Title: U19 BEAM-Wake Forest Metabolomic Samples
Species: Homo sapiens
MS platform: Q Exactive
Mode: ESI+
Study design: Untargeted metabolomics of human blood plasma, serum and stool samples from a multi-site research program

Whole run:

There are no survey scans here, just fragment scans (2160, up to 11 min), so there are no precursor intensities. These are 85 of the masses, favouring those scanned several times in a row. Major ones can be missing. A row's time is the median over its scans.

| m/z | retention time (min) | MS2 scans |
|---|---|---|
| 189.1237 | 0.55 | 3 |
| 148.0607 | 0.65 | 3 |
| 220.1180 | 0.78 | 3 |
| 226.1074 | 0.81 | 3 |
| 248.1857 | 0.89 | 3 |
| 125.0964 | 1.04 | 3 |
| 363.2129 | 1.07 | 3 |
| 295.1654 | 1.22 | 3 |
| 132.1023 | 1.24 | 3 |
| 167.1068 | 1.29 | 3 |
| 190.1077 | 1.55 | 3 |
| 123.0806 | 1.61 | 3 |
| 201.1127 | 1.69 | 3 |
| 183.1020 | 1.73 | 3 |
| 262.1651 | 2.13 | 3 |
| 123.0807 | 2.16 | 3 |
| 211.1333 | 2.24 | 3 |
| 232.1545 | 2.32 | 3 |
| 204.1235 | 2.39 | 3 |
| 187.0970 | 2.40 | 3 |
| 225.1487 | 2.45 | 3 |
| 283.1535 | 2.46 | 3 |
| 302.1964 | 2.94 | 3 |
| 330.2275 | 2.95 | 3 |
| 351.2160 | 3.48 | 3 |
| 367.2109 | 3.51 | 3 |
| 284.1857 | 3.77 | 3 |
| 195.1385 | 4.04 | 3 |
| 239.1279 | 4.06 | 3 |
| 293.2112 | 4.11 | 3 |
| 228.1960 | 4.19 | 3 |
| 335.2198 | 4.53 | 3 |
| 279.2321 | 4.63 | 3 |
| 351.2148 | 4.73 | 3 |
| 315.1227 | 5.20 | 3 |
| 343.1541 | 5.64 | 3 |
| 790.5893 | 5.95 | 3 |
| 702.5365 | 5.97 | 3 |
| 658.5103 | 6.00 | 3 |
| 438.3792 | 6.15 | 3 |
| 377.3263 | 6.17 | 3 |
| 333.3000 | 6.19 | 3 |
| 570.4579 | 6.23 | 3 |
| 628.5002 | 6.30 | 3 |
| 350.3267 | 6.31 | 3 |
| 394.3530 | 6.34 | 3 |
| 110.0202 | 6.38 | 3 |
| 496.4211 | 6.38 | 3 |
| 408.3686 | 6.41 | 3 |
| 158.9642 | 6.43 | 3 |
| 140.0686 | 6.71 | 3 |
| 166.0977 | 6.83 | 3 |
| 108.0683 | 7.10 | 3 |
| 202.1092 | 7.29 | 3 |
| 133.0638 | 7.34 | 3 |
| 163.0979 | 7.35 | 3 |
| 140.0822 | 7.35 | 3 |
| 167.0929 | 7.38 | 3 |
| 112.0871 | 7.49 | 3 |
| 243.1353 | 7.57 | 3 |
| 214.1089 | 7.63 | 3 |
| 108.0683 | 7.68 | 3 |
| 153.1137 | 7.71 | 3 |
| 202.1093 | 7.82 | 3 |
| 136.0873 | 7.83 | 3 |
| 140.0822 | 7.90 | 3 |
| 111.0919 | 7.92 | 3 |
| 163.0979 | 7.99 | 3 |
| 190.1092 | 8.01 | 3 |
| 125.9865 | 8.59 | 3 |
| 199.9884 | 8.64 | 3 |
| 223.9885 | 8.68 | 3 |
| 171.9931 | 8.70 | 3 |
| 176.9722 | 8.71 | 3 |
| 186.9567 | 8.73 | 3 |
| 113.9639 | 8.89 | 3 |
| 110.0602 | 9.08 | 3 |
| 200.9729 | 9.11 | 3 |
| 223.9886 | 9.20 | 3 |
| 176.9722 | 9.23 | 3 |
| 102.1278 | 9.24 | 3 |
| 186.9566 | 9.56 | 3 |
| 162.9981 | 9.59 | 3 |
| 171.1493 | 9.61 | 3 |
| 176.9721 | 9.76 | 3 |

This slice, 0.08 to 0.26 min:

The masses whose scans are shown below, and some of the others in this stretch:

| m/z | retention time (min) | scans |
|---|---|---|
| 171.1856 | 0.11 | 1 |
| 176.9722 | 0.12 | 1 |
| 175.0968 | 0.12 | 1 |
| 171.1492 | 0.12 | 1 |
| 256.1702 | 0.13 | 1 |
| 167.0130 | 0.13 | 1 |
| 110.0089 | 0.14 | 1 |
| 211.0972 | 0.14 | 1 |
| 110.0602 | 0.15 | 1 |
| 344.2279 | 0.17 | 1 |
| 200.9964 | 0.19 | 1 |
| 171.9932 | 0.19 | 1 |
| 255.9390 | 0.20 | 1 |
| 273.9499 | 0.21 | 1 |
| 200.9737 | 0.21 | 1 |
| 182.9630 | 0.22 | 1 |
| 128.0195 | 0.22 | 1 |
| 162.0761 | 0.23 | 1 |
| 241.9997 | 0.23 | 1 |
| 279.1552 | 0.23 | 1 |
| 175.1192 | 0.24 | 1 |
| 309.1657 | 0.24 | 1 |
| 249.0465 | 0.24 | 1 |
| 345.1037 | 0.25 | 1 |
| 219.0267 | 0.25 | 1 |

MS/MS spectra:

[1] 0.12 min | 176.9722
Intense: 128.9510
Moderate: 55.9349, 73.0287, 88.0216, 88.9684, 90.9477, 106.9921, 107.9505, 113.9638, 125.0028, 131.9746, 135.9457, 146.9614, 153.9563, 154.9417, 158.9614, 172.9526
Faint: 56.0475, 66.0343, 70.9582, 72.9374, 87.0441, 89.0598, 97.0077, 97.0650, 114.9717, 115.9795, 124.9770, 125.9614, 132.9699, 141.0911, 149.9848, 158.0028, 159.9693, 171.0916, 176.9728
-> Reads as inorganic or metal-containing ion.

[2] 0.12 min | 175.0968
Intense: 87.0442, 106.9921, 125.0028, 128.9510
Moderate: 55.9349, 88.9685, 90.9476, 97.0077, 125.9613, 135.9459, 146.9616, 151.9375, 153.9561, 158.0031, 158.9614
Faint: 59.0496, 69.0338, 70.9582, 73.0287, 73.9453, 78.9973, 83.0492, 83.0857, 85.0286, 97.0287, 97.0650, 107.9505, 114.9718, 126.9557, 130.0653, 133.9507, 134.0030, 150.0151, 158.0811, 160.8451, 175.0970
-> Best ion formula, uncertain: C8H15O4+. The call may need more than this one scan. Much of the strong signal is not assigned to this ion.

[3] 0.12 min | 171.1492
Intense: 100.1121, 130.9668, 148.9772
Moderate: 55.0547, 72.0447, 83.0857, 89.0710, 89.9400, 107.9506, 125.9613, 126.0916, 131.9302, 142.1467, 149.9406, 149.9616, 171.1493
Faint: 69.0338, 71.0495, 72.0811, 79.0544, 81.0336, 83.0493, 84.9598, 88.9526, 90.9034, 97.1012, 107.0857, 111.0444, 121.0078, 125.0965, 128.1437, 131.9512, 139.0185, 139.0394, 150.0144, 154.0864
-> Ion C9H19N2O+, likely [M+H]+ of C9H18N2O; structure open. Much of the strong signal is not assigned to this ion.

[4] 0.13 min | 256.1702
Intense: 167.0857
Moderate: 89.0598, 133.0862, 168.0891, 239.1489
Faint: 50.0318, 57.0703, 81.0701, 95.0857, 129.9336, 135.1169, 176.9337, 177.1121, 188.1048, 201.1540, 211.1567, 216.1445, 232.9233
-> No confident match or formula.

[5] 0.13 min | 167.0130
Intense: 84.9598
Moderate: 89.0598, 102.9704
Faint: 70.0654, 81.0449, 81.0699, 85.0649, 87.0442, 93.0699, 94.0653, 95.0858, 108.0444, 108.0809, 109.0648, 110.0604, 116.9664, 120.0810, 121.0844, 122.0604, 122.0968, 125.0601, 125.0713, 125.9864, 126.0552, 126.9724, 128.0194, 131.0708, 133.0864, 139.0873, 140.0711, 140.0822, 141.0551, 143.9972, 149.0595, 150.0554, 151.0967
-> Reads as inorganic or metal-containing ion.

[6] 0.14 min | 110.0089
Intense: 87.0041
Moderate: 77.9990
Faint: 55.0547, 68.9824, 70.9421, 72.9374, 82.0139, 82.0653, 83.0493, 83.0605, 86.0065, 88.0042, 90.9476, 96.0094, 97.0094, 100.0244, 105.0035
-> Reads as magnesium adduct ion (MgC3H4NO2+).

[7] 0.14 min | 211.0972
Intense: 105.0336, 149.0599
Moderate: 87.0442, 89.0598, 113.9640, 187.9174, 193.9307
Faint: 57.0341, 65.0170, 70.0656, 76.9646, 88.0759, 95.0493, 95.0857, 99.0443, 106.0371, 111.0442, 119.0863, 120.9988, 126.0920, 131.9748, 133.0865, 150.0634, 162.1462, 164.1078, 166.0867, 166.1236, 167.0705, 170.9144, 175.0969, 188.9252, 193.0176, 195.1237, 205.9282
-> [M+H]+ of C11H14O4; a weak lead is 2-(2-Hydroxyethoxy)ethyl benzoate, O=C(OCCOCCO)c1ccccc1 or something close to it.
Annotated peaks:
  87.0442 C4H7O2+
  89.0598 C4H9O2+
  95.0493 C6H7O+
  99.0443 C5H7O2+
  105.0336 C7H5O+
  149.0599 C9H9O2+
  167.0705 C9H11O3+
Possible structures for C11H14O4 [M+H]+ (probability):
  2-(2-Hydroxyethoxy)ethyl benzoate, O=C(OCCOCCO)c1ccccc1 (43%)
  none of these (57%)

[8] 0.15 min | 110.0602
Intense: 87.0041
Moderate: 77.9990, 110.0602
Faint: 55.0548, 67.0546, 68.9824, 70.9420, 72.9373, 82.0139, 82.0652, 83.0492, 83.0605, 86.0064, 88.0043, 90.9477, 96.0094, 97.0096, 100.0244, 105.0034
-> Best ion formula, uncertain: C6H8NO+. Much of the strong signal is not assigned to this ion.

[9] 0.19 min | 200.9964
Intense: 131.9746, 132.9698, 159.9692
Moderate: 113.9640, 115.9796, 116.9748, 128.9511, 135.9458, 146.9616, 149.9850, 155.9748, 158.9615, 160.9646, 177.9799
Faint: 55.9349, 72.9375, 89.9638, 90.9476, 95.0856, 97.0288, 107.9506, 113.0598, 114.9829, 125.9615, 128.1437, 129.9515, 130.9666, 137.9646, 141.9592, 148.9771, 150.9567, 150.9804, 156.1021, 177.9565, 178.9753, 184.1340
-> Reads as inorganic or metal-containing ion.

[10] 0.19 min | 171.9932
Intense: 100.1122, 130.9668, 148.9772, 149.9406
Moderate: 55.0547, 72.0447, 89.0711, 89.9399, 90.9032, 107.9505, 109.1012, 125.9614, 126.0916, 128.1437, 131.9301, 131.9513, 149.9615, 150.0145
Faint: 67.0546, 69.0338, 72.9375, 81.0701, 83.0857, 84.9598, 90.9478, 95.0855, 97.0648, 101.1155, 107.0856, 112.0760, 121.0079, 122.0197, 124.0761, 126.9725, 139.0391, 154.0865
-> Reads as inorganic or metal-containing ion.

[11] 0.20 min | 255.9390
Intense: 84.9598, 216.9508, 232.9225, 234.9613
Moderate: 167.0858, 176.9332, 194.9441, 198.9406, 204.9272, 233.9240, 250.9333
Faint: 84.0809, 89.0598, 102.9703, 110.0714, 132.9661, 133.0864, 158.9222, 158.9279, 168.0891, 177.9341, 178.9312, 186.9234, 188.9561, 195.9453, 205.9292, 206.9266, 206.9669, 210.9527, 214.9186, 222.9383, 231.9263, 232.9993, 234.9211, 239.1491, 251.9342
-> Reads as inorganic or metal-containing ion.

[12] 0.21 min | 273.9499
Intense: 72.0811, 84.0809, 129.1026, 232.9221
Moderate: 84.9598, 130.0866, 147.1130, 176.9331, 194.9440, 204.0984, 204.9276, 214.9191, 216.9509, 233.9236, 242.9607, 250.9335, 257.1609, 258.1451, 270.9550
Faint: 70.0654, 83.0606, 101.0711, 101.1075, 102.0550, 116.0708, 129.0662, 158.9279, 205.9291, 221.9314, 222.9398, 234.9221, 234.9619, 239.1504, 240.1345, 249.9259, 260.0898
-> Reads as inorganic or metal-containing ion. This scan alone may not settle the call.

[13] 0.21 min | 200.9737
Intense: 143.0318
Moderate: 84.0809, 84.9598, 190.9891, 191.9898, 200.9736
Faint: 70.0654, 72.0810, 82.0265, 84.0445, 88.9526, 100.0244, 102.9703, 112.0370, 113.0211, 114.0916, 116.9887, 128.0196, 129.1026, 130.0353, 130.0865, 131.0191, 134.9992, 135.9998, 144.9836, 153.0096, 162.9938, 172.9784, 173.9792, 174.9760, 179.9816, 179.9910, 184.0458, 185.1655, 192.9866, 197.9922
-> Unknown.

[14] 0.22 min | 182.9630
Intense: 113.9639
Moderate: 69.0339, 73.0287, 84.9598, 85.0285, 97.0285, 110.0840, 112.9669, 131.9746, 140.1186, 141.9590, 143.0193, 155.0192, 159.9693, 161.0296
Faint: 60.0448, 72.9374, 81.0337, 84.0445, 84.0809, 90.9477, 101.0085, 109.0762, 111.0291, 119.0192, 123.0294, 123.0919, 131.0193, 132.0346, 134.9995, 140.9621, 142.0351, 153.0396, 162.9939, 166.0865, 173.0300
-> Unassigned.

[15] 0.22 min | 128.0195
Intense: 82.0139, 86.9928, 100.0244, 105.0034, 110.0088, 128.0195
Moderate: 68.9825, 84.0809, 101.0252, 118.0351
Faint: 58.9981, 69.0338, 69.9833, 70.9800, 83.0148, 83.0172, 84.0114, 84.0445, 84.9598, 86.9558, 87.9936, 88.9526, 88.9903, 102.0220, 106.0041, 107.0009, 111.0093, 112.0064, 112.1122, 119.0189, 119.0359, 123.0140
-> Reads as magnesium adduct ion (MgC3H6NO3+).

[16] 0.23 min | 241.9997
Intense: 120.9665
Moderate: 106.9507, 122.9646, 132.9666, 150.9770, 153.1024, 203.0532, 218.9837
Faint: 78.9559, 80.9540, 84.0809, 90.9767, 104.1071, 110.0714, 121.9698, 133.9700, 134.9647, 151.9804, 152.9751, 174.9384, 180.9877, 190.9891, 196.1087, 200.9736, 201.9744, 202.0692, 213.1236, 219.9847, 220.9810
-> Reads as inorganic or metal-containing ion.

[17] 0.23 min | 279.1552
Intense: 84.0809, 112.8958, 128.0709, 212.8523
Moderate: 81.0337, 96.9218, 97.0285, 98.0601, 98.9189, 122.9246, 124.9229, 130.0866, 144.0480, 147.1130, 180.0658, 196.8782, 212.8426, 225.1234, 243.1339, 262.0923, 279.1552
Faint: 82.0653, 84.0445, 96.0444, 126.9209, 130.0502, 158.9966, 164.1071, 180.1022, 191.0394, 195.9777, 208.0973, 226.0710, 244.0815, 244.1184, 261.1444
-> Ion C11H23N2O6+, likely [M+H]+ of C11H22N2O6; structure open. Likely class: Carboxylic acids and derivatives. This scan alone may not settle the call.
Annotated peaks:
  81.0337 C5H5O+
  82.0653 C5H8N+
  84.0445 C4H6NO+
  84.0809 C5H10N+
  96.0444 C5H6NO+
  97.0285 C5H5O2+
  98.0601 C5H8NO+
  128.0709 C6H10NO2+
  130.0502 C5H8NO3+
  130.0866 C6H12NO2+
  147.1130 C6H15N2O2+
  164.1071 C10H14NO+
  180.0658 C9H10NO3+
  180.1022 C10H14NO2+
  208.0973 C11H14NO3+
  225.1234 C11H17N2O3+
  243.1339 C11H19N2O4+
  244.1184 C11H18NO5+
  261.1444 C11H21N2O5+
  279.1552 precursor
Possible structures for C11H22N2O6 [M+H]+ (probability):
  NC(CCCCNCC(=O)C(O)C(O)CO)C(=O)O (36%)
  NC(CCCCNCC1(O)OCC(O)C1O)C(=O)O (21%)
  none of these (43%)

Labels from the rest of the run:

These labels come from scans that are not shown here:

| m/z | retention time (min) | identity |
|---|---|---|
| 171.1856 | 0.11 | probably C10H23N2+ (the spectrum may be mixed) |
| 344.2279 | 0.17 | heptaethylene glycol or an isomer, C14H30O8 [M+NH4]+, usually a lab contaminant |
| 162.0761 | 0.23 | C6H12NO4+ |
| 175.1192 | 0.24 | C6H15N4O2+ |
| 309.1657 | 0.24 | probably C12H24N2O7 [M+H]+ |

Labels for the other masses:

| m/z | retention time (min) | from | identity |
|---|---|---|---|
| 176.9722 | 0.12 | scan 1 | probably an inorganic or metal-containing ion |
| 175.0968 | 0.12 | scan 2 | tentatively C8H15O4+ (the spectrum may be mixed) |
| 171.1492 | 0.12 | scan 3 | probably C9H18N2O [M+H]+ (the spectrum may be mixed) |
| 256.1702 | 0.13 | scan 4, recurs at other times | unassigned (perhaps background, or a peak's tail) |
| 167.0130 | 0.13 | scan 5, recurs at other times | probably an inorganic or metal-containing ion (perhaps background, or a peak's tail) |
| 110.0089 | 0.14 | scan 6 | probably a magnesium adduct ion |
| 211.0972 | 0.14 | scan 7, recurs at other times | tentatively 2-(2-Hydroxyethoxy)ethyl benzoate or an isomer, C11H14O4 [M+H]+, usually a lab contaminant (perhaps background, or a peak's tail) |
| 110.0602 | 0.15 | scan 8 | tentatively C6H8NO+ (the spectrum may be mixed) |
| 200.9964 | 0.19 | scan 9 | probably an inorganic or metal-containing ion |
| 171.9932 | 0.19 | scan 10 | probably an inorganic or metal-containing ion |
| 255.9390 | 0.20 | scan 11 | probably an inorganic or metal-containing ion |
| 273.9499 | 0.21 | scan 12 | probably an inorganic or metal-containing ion |
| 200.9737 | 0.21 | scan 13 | unassigned |
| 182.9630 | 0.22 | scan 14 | unassigned |
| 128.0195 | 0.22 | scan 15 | probably a magnesium adduct ion |
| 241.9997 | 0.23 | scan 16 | probably an inorganic or metal-containing ion |
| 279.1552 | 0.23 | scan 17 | probably C11H22N2O6 [M+H]+ |
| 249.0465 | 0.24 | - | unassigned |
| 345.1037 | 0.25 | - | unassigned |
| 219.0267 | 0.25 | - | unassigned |